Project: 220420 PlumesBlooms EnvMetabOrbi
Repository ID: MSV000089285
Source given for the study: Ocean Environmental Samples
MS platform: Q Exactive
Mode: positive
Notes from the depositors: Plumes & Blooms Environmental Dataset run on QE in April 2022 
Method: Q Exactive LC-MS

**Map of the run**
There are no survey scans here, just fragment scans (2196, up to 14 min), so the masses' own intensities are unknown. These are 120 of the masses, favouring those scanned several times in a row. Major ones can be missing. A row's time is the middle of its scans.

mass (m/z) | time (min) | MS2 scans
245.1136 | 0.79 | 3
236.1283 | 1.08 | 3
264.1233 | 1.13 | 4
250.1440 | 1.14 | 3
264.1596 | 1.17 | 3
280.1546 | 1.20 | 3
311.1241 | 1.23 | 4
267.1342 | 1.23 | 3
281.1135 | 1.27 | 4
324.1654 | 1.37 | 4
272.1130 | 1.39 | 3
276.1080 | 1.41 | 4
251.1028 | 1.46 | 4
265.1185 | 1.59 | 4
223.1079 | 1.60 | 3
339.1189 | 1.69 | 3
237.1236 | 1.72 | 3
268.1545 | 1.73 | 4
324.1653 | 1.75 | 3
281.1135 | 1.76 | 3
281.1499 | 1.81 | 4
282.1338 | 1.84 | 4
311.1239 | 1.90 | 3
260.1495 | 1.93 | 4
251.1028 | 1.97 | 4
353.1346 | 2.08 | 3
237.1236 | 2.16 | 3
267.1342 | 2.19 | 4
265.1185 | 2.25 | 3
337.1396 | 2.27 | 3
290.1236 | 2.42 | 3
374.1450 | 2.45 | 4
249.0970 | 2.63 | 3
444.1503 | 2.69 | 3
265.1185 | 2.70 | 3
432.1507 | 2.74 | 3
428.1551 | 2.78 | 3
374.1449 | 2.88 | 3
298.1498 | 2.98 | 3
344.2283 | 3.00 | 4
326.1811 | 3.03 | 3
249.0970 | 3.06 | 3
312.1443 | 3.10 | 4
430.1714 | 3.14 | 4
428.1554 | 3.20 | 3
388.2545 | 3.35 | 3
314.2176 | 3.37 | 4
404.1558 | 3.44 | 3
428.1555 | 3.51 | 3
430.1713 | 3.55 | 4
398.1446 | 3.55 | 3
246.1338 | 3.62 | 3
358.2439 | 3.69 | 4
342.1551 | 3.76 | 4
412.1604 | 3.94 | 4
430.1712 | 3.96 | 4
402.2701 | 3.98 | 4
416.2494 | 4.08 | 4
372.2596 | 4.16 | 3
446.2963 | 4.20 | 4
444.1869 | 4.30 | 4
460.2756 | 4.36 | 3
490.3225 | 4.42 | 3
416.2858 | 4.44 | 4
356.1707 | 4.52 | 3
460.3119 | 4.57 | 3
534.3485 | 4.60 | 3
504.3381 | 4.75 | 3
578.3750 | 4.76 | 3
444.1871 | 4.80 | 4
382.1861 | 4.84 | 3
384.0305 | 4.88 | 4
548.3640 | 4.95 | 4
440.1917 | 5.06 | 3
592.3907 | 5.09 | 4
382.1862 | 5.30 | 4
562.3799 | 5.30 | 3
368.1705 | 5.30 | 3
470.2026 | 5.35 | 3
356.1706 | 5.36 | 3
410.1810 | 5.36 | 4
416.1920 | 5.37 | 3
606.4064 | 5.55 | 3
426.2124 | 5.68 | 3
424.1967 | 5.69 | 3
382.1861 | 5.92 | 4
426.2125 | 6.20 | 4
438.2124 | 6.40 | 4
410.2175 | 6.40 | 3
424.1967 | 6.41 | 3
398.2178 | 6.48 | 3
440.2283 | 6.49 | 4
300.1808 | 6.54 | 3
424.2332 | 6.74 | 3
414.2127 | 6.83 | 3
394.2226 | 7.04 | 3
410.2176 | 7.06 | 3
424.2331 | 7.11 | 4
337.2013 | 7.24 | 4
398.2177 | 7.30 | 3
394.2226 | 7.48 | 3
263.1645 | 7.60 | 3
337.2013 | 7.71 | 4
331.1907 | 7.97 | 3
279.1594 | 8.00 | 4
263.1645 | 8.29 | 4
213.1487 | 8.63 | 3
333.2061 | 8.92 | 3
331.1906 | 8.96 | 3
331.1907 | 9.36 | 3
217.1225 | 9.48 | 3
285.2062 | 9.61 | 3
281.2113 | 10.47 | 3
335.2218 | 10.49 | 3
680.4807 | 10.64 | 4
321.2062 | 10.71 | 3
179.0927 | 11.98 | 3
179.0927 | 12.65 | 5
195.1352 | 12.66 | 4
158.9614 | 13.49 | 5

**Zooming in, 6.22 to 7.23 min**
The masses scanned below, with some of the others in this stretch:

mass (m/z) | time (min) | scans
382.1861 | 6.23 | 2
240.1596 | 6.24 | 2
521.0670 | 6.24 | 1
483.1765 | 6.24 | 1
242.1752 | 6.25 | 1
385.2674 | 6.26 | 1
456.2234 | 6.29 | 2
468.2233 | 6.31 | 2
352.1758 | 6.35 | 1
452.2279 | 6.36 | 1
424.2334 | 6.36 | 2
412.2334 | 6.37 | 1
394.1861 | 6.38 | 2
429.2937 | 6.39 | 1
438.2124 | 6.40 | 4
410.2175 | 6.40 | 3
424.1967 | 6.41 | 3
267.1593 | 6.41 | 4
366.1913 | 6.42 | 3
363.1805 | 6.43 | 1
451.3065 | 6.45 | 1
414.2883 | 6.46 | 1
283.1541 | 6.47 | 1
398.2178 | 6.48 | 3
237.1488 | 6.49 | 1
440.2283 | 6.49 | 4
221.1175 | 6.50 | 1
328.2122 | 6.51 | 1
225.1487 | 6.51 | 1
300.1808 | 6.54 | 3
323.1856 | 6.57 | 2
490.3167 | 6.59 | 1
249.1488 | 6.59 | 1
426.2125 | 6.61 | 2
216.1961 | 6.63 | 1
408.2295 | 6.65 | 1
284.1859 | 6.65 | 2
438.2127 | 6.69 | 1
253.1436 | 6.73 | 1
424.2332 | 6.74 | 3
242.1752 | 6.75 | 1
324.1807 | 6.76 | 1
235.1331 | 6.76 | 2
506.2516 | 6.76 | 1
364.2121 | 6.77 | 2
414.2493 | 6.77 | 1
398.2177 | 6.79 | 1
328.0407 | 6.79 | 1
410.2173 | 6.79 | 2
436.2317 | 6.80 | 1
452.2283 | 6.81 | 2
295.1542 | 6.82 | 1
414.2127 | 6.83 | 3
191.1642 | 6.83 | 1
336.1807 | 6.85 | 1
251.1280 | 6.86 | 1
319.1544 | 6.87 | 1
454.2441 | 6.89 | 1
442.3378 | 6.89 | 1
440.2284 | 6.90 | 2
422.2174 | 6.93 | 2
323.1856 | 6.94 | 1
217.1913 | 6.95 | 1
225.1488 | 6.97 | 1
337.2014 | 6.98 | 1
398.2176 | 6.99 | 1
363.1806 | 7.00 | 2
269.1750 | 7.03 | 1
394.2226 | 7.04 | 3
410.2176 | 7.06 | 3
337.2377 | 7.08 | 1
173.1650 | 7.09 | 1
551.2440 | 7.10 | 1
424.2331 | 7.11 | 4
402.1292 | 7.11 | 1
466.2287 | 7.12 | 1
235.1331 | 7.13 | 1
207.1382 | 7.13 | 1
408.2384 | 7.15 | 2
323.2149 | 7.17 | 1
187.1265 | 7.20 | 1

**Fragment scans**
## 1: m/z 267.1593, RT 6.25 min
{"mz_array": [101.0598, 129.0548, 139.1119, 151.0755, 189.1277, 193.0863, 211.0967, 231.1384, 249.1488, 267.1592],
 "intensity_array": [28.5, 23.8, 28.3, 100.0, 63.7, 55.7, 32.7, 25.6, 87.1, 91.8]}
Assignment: Composition C15H23O4+; not identified further.
Peaks: m/z 101.0598 C5H9O2+ | m/z 129.0548 C6H9O3+ | m/z 139.1119 C9H15O+ | m/z 151.0755 C9H11O2+ | m/z 189.1277 C13H17O+ (C2H6O3 lost) | m/z 193.0863 C11H13O3+ (C4H10O lost) | m/z 211.0967 C11H15O4+ (C4H8 lost) | m/z 231.1384 C15H19O2+ (2 H2O lost) | m/z 249.1488 C15H21O3+ (H2O lost) | m/z 267.1592 C15H23O4+ precursor

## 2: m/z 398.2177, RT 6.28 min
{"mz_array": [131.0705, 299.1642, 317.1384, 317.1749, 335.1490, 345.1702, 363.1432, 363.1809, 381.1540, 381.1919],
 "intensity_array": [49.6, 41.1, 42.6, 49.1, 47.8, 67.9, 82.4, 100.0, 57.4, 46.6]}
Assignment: C20H32NO7+; most likely C20H28O7 as [M+NH4]+. No structure assigned.
Peaks: m/z 131.0705 C6H11O3+ | m/z 299.1642 C19H23O3+ | m/z 317.1384 C18H21O5+ | m/z 317.1749 C19H25O4+ | m/z 335.1490 C18H23O6+ | m/z 345.1702 C20H25O5+ (2 H2O + NH3 lost) | m/z 363.1809 C20H27O6+ (H2O + NH3 lost) | m/z 381.1919 C20H29O7+ (NH3 lost)

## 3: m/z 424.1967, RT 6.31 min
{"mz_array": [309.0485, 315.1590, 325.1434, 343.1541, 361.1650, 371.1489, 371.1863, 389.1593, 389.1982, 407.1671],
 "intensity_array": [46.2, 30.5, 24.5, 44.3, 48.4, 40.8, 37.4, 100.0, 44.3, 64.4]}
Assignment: C21H30NO8+; most likely C21H26O8 as [M+NH4]+. No structure assigned.
Peaks: m/z 315.1590 C19H23O4+ | m/z 325.1434 C20H21O4+ | m/z 343.1541 C20H23O5+ | m/z 361.1650 C20H25O6+ (CH5NO2 lost) | m/z 371.1489 C21H23O6+ (2 H2O + NH3 lost) | m/z 389.1593 C21H25O7+ (H2O + NH3 lost)

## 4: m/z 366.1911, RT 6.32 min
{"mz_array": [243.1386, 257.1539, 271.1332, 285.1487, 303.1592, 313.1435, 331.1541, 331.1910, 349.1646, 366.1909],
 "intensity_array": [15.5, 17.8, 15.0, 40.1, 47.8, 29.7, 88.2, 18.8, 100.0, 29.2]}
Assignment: Composition C19H28NO6+; not identified further.
Peaks: m/z 243.1386 C16H19O2+ | m/z 257.1539 C17H21O2+ | m/z 271.1332 C17H19O3+ | m/z 285.1487 C18H21O3+ | m/z 303.1592 C18H23O4+ (CH5NO2 lost) | m/z 313.1435 C19H21O4+ (2 H2O + NH3 lost) | m/z 331.1541 C19H23O5+ (H2O + NH3 lost) | m/z 349.1646 C19H25O6+ (NH3 lost) | m/z 366.1909 C19H28NO6+ precursor

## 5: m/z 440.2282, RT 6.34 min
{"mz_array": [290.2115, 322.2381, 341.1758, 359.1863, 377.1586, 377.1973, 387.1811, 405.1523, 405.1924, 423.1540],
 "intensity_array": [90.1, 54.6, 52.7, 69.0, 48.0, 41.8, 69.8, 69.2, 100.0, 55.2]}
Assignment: Composition C22H34NO8+; not identified further.
Peaks: m/z 290.2115 C18H28NO2+ | m/z 322.2381 C19H32NO3+ | m/z 341.1758 C21H25O4+ | m/z 359.1863 C21H27O5+ | m/z 377.1973 C21H29O6+ (CH5NO2 lost) | m/z 387.1811 C22H27O6+ (2 H2O + NH3 lost) | m/z 405.1924 C22H29O7+ (H2O + NH3 lost)

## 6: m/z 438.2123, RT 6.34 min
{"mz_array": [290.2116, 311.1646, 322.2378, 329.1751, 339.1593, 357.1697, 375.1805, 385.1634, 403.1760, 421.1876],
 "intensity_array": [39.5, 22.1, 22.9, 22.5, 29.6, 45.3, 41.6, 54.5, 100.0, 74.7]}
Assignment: Composition C22H32NO8+; not identified further.
Peaks: m/z 290.2116 C18H28NO2+ | m/z 311.1646 C20H23O3+ | m/z 322.2378 C19H32NO3+ | m/z 329.1751 C20H25O4+ | m/z 339.1593 C21H23O4+ | m/z 357.1697 C21H25O5+ | m/z 375.1805 C21H27O6+ (CH5NO2 lost) | m/z 403.1760 C22H27O7+ (H2O + NH3 lost)

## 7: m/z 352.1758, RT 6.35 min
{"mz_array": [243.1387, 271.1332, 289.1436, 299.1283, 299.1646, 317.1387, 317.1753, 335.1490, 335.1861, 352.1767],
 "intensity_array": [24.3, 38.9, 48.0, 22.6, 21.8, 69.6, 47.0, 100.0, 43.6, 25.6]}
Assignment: Composition C18H26NO6+; not identified further.
Peaks: m/z 243.1387 C16H19O2+ | m/z 271.1332 C17H19O3+ | m/z 289.1436 C17H21O4+ (CH5NO2 lost) | m/z 299.1283 C18H19O4+ (2 H2O + NH3 lost) | m/z 317.1387 C18H21O5+ (H2O + NH3 lost) | m/z 335.1490 C18H23O6+ (NH3 lost) | m/z 352.1767 C18H26NO6+ precursor

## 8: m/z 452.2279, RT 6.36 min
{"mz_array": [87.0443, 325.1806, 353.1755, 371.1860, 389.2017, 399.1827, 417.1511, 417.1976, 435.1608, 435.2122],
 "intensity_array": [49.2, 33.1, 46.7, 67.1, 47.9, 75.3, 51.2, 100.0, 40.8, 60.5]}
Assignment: C23H34NO8+; most likely C23H30O8 as [M+NH4]+. No structure assigned.
Peaks: m/z 87.0443 C4H7O2+ | m/z 325.1806 C21H25O3+ | m/z 353.1755 C22H25O4+ | m/z 371.1860 C22H27O5+

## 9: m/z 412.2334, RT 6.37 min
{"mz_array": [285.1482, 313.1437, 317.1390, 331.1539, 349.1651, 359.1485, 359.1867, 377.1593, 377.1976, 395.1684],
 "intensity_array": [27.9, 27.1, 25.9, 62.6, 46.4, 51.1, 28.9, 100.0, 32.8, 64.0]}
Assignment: C21H34NO7+; most likely C21H30O7 as [M+NH4]+. No structure assigned.
Peaks: m/z 285.1482 C18H21O3+ | m/z 313.1437 C19H21O4+ | m/z 317.1390 C18H21O5+ | m/z 331.1539 C19H23O5+ | m/z 349.1651 C19H25O6+ | m/z 359.1867 C21H27O5+ (2 H2O + NH3 lost)

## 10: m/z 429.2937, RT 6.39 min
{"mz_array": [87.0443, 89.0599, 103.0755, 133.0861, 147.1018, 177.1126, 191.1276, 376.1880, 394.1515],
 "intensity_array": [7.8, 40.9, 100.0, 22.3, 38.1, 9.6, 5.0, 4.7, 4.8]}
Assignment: Small ions: 147.1018 C7H15O3+, 133.0861 C6H13O3+, 103.0755 C5H11O2+, 89.0599 C4H9O2+, 87.0443 C4H7O2+. Commonly read as 133.0861 (polyethylene glycol unit), 89.0599 (polyethylene glycol unit), though other structures fit. No formula scored well. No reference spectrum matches.

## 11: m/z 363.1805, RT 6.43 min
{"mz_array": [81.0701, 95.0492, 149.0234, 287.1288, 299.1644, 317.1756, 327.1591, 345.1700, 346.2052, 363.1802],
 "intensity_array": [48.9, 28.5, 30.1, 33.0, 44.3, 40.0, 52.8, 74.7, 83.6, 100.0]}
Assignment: Comes out with scan 2, and the two masses fit one molecule, C20H28O7, as [M+NH4]+ there and [M+H-H2O]+ here. The ion is then C20H27O6+.
Peaks: m/z 81.0701 C6H9+ | m/z 95.0492 C6H7O+ | m/z 149.0234 C8H5O3+ | m/z 287.1288 C17H19O4+ (C3H8O2 lost) | m/z 299.1644 C19H23O3+ (CH2O2 + H2O lost) | m/z 317.1756 C19H25O4+ (CH2O2 lost) | m/z 327.1591 C20H23O4+ (2 H2O lost) | m/z 345.1700 C20H25O5+ (H2O lost) | m/z 363.1802 C20H27O6+ precursor

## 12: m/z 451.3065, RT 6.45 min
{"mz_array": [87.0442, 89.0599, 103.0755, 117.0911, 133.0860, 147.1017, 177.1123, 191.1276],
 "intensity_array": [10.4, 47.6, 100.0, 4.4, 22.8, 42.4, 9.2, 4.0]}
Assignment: Small ions: 147.1017 C7H15O3+, 133.0860 C6H13O3+, 103.0755 C5H11O2+, 89.0599 C4H9O2+, 87.0442 C4H7O2+. Commonly read as 133.0860 (polyethylene glycol unit), 89.0599 (polyethylene glycol unit), though other structures fit. Ranked ion formulas (unconfirmed): C26H43O6+, score 0.49. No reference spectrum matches.

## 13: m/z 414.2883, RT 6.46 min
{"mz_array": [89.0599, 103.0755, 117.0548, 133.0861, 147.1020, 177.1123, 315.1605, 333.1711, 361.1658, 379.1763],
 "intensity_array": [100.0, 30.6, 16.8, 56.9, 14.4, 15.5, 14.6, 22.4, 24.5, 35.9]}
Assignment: Small ions: 147.1020 C7H15O3+, 133.0861 C6H13O3+, 117.0548 C5H9O3+, 103.0755 C5H11O2+, 89.0599 C4H9O2+. Commonly read as 133.0861 (polyethylene glycol unit), 89.0599 (polyethylene glycol unit), though other structures fit. No formula scored well. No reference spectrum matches.

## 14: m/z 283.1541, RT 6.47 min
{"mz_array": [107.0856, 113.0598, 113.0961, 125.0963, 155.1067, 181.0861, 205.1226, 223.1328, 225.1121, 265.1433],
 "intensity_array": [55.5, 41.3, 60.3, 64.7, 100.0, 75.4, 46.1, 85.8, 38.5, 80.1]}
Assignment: Composition C15H23O5+; not identified further.
Peaks: m/z 107.0856 C8H11+ | m/z 113.0598 C6H9O2+ | m/z 113.0961 C7H13O+ | m/z 125.0963 C8H13O+ | m/z 155.1067 C9H15O2+ | m/z 181.0861 C10H13O3+ | m/z 205.1226 C13H17O2+ (C2H6O3 lost) | m/z 223.1328 C13H19O3+ (C2H4O2 lost) | m/z 225.1121 C12H17O4+ (C3H6O lost) | m/z 265.1433 C15H21O4+ (H2O lost)

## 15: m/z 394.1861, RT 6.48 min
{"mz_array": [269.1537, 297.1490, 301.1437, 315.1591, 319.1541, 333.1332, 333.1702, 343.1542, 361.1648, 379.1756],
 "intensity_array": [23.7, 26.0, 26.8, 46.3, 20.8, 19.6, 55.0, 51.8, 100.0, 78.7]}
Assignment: Tentative composition C20H28NO7+.
Peaks: m/z 269.1537 C18H21O2+ | m/z 297.1490 C19H21O3+ | m/z 301.1437 C18H21O4+ (C2H7NO3 lost) | m/z 315.1591 C19H23O4+ (CH5NO3 lost) | m/z 319.1541 C18H23O5+ (C2H5NO2 lost) | m/z 333.1332 C18H21O6+ (C2H7NO lost) | m/z 333.1702 C19H25O5+ (CH3NO2 lost)

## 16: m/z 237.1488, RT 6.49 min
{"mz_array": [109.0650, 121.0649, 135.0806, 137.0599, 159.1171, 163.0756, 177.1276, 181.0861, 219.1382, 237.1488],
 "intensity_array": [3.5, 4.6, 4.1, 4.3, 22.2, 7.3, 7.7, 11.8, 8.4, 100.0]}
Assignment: Composition C14H21O3+; not identified further.
Peaks: m/z 109.0650 C7H9O+ | m/z 121.0649 C8H9O+ | m/z 135.0806 C9H11O+ | m/z 137.0599 C8H9O2+ | m/z 159.1171 C12H15+ (C2H6O3 lost) | m/z 163.0756 C10H11O2+ (C4H10O lost) | m/z 177.1276 C12H17O+ (C2H4O2 lost) | m/z 181.0861 C10H13O3+ (C4H8 lost) | m/z 219.1382 C14H19O2+ (H2O lost) | m/z 237.1488 C14H21O3+ precursor

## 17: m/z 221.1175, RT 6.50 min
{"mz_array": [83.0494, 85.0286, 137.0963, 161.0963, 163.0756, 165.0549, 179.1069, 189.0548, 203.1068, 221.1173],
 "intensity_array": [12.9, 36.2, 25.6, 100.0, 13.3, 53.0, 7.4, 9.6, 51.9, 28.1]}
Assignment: Composition C13H17O3+; not identified further.
Peaks: m/z 83.0494 C5H7O+ | m/z 85.0286 C4H5O2+ | m/z 137.0963 C9H13O+ (C4H4O2 lost) | m/z 161.0963 C11H13O+ (C2H4O2 lost) | m/z 163.0756 C10H11O2+ (C3H6O lost) | m/z 165.0549 C9H9O3+ (C4H8 lost) | m/z 179.1069 C11H15O2+ (C2H2O lost) | m/z 203.1068 C13H15O2+ (H2O lost) | m/z 221.1173 C13H17O3+ precursor

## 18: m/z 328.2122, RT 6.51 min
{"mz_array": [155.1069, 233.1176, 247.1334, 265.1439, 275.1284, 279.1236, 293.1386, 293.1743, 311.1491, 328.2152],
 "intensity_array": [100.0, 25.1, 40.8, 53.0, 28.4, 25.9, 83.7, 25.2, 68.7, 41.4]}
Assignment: C17H30NO5+; most likely C17H26O5 as [M+NH4]+. No structure assigned.
Peaks: m/z 155.1069 C9H15O2+ | m/z 233.1176 C14H17O3+ | m/z 247.1334 C15H19O3+ | m/z 265.1439 C15H21O4+ | m/z 293.1743 C17H25O4+ (H2O + NH3 lost) | m/z 328.2152 C17H30NO5+ precursor

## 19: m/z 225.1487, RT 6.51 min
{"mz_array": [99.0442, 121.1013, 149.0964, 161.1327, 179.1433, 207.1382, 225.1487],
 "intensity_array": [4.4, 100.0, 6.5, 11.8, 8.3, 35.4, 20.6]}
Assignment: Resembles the [M+H]+ spectrum of 2-Methyl-3-methoxy-4-phenylbutyric acid (COC(Cc1ccccc1)C(C)C(=O)O, m/z 209.1172); the precursor differs by +CH4. So [M+H]+ of C13H20O3. Treat the relationship as a lead only.
Peaks: m/z 121.1013 C9H13+ | m/z 149.0964 C10H13O+ (C3H8O2 lost) | m/z 161.1327 C12H17+ (CH2O2 + H2O lost) | m/z 179.1433 C12H19O+ (CH2O2 lost) | m/z 207.1382 C13H19O2+ (H2O lost) | m/z 225.1487 C13H21O3+ precursor

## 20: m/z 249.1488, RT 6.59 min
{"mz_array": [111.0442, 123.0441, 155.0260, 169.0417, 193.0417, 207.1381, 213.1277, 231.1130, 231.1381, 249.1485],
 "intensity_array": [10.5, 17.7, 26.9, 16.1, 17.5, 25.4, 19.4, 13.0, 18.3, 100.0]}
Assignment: C15H21O3+; most likely C15H20O3 as [M+H]+. No structure assigned.
Peaks: m/z 111.0442 C6H7O2+ | m/z 123.0441 C7H7O2+ | m/z 207.1381 C13H19O2+ (C2H2O lost) | m/z 213.1277 C15H17O+ (2 H2O lost) | m/z 231.1381 C15H19O2+ (H2O lost) | m/z 249.1485 C15H21O3+ precursor

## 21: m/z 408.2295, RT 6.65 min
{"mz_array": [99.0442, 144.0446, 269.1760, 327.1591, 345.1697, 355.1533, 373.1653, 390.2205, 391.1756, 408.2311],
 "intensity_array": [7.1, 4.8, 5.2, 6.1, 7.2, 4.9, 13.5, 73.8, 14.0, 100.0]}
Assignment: Small ions: 99.0442 C5H7O2+. Ranked ion formulas (unconfirmed): C22H35NO4P+, score 0.12. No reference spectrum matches.

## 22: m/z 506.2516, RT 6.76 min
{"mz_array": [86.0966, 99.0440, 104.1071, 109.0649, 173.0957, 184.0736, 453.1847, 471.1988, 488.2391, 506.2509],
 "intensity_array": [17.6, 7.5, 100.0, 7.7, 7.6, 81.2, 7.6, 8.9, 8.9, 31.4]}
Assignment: Small ions: 109.0649 C7H9O+, 104.1071 C5H14NO+, 99.0440 C5H7O2+, 86.0966 C5H12N+. Commonly read as 104.1071 (choline), though other structures fit. Ranked ion formulas (unconfirmed): C28H37NNaO6+, score 0.42. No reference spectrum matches.

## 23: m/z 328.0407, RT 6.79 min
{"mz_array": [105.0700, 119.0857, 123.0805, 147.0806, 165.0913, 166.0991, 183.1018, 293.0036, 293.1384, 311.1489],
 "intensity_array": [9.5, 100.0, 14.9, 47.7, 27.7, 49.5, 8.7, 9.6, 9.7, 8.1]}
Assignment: Small ions: 123.0805 C8H11O+, 119.0857 C9H11+, 105.0700 C8H9+. Ranked ion formulas (unconfirmed): C14H15ClNO4S+, score 0.44. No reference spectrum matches.

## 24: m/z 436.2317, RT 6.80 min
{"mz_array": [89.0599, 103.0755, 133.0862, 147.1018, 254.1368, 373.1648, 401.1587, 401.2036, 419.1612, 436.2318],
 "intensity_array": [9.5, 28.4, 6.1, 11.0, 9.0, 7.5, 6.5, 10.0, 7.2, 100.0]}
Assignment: Small ions: 147.1018 C7H15O3+, 133.0862 C6H13O3+, 103.0755 C5H11O2+, 89.0599 C4H9O2+. Commonly read as 133.0862 (polyethylene glycol unit), 89.0599 (polyethylene glycol unit), though other structures fit. No formula scored well. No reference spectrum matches.

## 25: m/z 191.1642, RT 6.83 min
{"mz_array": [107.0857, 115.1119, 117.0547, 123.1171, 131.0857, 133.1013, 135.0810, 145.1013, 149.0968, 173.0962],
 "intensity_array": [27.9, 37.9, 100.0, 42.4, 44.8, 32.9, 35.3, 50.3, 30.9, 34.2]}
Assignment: Tentative composition C10H23O3+. A better scan would help confirm this.

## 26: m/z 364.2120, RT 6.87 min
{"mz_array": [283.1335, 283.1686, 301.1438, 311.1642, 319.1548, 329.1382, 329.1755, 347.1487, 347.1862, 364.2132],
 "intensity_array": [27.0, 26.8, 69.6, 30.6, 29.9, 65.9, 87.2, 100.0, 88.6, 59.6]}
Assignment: C20H30NO5+; most likely C20H26O5 as [M+NH4]+. No structure assigned.
Peaks: m/z 283.1335 C18H19O3+ | m/z 283.1686 C19H23O2+ | m/z 301.1438 C18H21O4+ | m/z 311.1642 C20H23O3+ (2 H2O + NH3 lost) | m/z 319.1548 C18H23O5+ (C2H7N lost) | m/z 329.1755 C20H25O4+ (H2O + NH3 lost) | m/z 347.1862 C20H27O5+ (NH3 lost) | m/z 364.2132 C20H30NO5+ precursor

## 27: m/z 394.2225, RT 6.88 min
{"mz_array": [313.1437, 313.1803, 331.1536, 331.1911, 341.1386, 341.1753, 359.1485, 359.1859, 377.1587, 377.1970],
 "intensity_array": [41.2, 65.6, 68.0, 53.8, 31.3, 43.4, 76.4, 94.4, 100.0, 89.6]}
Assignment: C21H32NO6+; most likely C21H28O6 as [M+NH4]+. No structure assigned.
Peaks: m/z 313.1437 C19H21O4+ | m/z 313.1803 C20H25O3+ | m/z 331.1536 C19H23O5+ | m/z 331.1911 C20H27O4+ (CH5NO2 lost) | m/z 341.1753 C21H25O4+ (2 H2O + NH3 lost) | m/z 359.1859 C21H27O5+ (H2O + NH3 lost) | m/z 377.1970 C21H29O6+ (NH3 lost)

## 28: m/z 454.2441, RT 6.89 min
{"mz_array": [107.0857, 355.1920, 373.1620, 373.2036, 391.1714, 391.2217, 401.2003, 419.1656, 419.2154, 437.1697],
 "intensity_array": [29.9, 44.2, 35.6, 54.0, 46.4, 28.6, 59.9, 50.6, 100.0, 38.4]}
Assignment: Composition C23H36NO8+; not identified further.
Peaks: m/z 107.0857 C8H11+

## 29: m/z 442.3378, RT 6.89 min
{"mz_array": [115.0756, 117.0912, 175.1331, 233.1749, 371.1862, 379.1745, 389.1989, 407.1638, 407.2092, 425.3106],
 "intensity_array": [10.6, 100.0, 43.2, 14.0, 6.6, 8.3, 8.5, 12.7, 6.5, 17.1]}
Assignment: [M+NH4]+ of C21H44O8; probably PPG (7), CC(O)COC(C)COC(C)COC(C)COC(C)COC(C)COC(C)CO or a near isomer. Likely class: Organooxygen compounds. A better scan would help confirm this.
Candidates for C21H44O8 [M+NH4]+, with the chance of each: PPG (7), CC(O)COC(C)COC(C)COC(C)COC(C)COC(C)COC(C)CO: 0.15 | none of these: 0.85
Peaks: m/z 115.0756 C6H11O2+ | m/z 117.0912 C6H13O2+ | m/z 175.1331 C9H19O3+ | m/z 233.1749 C12H25O4+ | m/z 425.3106 C21H45O8+ (NH3 lost)

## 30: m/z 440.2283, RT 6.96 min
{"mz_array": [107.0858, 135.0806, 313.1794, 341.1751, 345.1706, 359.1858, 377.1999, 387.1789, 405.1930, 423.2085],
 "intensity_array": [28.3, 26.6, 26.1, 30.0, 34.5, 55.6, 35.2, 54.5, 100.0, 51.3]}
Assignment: C22H34NO8+; most likely C22H30O8 as [M+NH4]+. No structure assigned.
Peaks: m/z 107.0858 C8H11+ | m/z 135.0806 C9H11O+ | m/z 313.1794 C20H25O3+ | m/z 341.1751 C21H25O4+ | m/z 345.1706 C20H25O5+ | m/z 359.1858 C21H27O5+

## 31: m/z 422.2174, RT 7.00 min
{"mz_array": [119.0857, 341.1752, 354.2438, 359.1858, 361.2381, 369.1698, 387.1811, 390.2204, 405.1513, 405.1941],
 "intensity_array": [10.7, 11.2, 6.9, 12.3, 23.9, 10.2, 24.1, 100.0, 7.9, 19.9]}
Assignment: C22H32NO7+; most likely C22H28O7 as [M+NH4]+. No structure assigned. Much of the strong signal is not assigned to this ion.

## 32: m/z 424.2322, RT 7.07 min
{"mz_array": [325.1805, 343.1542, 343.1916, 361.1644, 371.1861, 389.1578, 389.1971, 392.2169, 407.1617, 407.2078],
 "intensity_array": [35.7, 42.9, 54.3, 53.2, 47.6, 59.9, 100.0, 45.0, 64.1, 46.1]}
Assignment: C22H34NO7+; most likely C22H30O7 as [M+NH4]+. No structure assigned.
Peaks: m/z 325.1805 C21H25O3+ | m/z 343.1542 C20H23O5+ | m/z 343.1916 C21H27O4+ | m/z 361.1644 C20H25O6+ | m/z 371.1861 C22H27O5+ (2 H2O + NH3 lost) | m/z 389.1971 C22H29O6+ (H2O + NH3 lost) | m/z 407.2078 C22H31O7+ (NH3 lost)

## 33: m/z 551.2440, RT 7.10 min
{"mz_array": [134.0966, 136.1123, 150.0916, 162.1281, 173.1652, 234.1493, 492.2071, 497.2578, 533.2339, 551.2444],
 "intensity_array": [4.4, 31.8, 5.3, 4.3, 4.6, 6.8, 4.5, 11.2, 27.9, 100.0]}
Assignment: Precursor loses H2O to 533.2339. Small ions: 173.1652 C9H21N2O+, 162.1281 C11H16N+, 150.0916 C9H12NO+, 136.1123 C9H14N+, 134.0966 C9H12N+. Ranked ion formulas (unconfirmed): C29H41Cl2N2O4+, score 0.32. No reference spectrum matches.

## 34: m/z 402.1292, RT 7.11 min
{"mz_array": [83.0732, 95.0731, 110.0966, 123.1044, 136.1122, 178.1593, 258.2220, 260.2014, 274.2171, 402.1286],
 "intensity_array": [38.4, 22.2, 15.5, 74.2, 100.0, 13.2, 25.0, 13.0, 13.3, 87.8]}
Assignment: Small ions: 136.1122 C9H14N+, 110.0966 C7H12N+. Ranked ion formulas (unconfirmed): C19H20N3O7+, score 0.36. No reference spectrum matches.

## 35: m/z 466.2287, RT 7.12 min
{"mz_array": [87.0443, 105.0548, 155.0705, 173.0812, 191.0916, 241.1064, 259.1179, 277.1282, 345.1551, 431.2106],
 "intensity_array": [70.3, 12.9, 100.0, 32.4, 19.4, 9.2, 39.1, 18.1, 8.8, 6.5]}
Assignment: [M+NH4]+ of C20H32O11, probably CC(O)CC(=O)OC(C)CC(=O)OC(C)CC(=O)OC(C)CC(=O)OC(C)CC(=O)O. Likely class: Carboxylic acids and derivatives.
Candidates for C20H32O11 [M+NH4]+, with the chance of each: CC(O)CC(=O)OC(C)CC(=O)OC(C)CC(=O)OC(C)CC(=O)OC(C)CC(=O)O: 0.72 | none of these: 0.28
Peaks: m/z 87.0443 C4H7O2+ | m/z 105.0548 C4H9O3+ | m/z 155.0705 C8H11O3+ | m/z 173.0812 C8H13O4+ | m/z 191.0916 C8H15O5+ | m/z 241.1064 C12H17O5+ | m/z 259.1179 C12H19O6+ | m/z 277.1282 C12H21O7+ | m/z 345.1551 C16H25O8+

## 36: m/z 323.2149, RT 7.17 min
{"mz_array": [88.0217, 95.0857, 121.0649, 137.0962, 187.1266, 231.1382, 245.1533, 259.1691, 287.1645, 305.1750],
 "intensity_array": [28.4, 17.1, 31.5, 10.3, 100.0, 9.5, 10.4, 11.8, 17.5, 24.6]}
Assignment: Small ions: 137.0962 C9H13O+, 121.0649 C8H9O+, 95.0857 C7H11+. No formula scored well. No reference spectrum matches.

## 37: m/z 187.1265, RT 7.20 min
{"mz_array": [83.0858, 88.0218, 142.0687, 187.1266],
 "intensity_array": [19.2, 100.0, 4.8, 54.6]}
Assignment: Tentative composition C9H19N2S+.
Peaks: m/z 83.0858 C6H11+ | m/z 88.0218 C3H6NS+ (C6H13N lost) | m/z 142.0687 C7H12NS+ (C2H7N lost) | m/z 187.1266 C9H19N2S+ precursor

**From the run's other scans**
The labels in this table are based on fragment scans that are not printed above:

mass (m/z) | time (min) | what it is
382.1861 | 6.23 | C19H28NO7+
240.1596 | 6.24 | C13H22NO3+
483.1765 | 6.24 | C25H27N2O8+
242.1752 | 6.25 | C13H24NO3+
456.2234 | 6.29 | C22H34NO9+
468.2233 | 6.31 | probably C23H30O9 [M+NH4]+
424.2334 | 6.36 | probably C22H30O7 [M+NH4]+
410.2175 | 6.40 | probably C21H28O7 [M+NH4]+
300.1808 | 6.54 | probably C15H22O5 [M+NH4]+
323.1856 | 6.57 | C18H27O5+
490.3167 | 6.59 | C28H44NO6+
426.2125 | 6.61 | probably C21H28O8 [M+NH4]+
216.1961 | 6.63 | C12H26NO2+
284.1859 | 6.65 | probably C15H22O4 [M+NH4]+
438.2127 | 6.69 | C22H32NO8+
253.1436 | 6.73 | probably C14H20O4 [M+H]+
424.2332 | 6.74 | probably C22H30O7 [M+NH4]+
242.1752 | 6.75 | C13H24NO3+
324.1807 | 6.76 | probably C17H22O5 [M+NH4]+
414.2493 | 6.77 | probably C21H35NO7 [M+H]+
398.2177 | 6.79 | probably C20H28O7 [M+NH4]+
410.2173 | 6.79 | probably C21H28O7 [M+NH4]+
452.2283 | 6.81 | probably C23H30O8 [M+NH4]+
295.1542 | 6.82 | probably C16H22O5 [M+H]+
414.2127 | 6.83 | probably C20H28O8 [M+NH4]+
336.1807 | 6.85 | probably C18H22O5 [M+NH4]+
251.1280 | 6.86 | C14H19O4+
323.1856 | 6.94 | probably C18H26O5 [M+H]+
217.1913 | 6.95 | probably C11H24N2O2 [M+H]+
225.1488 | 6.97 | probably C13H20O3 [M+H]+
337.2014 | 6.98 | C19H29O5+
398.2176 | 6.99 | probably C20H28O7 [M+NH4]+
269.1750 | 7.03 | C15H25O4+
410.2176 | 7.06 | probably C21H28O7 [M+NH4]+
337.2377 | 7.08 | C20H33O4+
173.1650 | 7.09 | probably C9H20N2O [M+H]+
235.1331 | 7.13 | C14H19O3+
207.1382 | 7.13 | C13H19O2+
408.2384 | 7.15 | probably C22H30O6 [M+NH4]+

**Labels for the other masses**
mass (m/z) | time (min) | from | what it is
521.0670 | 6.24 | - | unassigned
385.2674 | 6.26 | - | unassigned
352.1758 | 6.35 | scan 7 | C18H26NO6+
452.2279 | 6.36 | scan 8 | probably C23H30O8 [M+NH4]+
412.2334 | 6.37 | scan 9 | probably C21H30O7 [M+NH4]+
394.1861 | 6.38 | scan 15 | tentatively C20H28NO7+
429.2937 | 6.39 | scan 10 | unassigned
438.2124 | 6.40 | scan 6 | C22H32NO8+
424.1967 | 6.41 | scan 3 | probably C21H26O8 [M+NH4]+
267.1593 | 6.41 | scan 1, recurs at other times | C15H23O4+ (perhaps background, or a peak's tail)
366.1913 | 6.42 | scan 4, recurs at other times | C19H28NO6+ (perhaps background, or a peak's tail)
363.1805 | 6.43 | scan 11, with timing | probably [M+H-H2O]+ of the molecule that gives 398.2178 (C20H28O7)
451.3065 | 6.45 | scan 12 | unassigned
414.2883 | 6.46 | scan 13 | unassigned
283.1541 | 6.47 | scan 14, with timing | probably [M+H]+ of the molecule that gives 300.1808 (C15H22O5)
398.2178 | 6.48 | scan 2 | probably C20H28O7 [M+NH4]+
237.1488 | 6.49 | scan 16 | C14H21O3+
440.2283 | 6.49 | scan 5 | C22H34NO8+
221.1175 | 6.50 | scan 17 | C13H17O3+
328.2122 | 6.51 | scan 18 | probably C17H26O5 [M+NH4]+
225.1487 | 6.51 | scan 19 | probably C13H20O3 [M+H]+
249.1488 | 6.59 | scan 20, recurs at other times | probably C15H20O3 [M+H]+ (perhaps background, or a peak's tail)
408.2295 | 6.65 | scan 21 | unassigned
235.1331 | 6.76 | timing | probably [M+H-H2O]+ of the molecule that gives 253.1436 (C14H20O4)
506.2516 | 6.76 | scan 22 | unassigned
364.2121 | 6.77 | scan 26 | probably C20H26O5 [M+NH4]+
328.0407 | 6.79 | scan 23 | unassigned
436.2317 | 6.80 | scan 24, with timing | probably [M+Na]+ of the molecule that gives 414.2493 (C21H35NO7)
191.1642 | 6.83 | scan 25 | tentatively C10H23O3+
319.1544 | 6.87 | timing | probably [M+H]+ of the molecule that gives 336.1807 (C18H22O5)
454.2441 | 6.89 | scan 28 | C23H36NO8+
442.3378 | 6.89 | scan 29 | likely PPG (7) or an isomer, C21H44O8 [M+NH4]+, usually a lab contaminant
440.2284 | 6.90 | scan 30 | probably C22H30O8 [M+NH4]+
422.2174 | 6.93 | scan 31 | probably C22H28O7 [M+NH4]+ (the spectrum may be mixed)
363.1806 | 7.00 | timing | probably [M+H-H2O]+ of the molecule that gives 398.2176 (C20H28O7)
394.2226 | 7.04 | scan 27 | probably C21H28O6 [M+NH4]+
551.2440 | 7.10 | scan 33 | unassigned
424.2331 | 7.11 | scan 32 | probably C22H30O7 [M+NH4]+
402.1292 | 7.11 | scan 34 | unassigned
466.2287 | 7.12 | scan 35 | likely CC(O)CC(=O)OC(C)CC(=O)OC(C)CC(=O)OC(C)CC(=O)OC(C)CC(=O)O, C20H32O11 [M+NH4]+
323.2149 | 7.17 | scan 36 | unassigned
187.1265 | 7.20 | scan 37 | tentatively C9H19N2S+

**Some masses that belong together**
- At 6.48 min, 2 masses probably come from one molecule, C20H28O7: 398.2178 [M+NH4]+ and 363.1805 [M+H-H2O]+.
- At 6.54 min, 2 masses probably come from one molecule, C15H22O5: 300.1808 [M+NH4]+ and 283.1541 [M+H]+.
- At 6.73 min, 2 masses probably come from one molecule, C14H20O4: 253.1436 [M+H]+ and 235.1331 [M+H-H2O]+.
- At 6.77 min, 2 masses probably come from one molecule, C21H35NO7: 414.2493 [M+H]+ and 436.2317 [M+Na]+.
- At 6.85 min, 2 masses probably come from one molecule, C18H22O5: 336.1807 [M+NH4]+ and 319.1544 [M+H]+.
- At 6.99 min, 2 masses probably come from one molecule, C20H28O7: 398.2176 [M+NH4]+ and 363.1806 [M+H-H2O]+.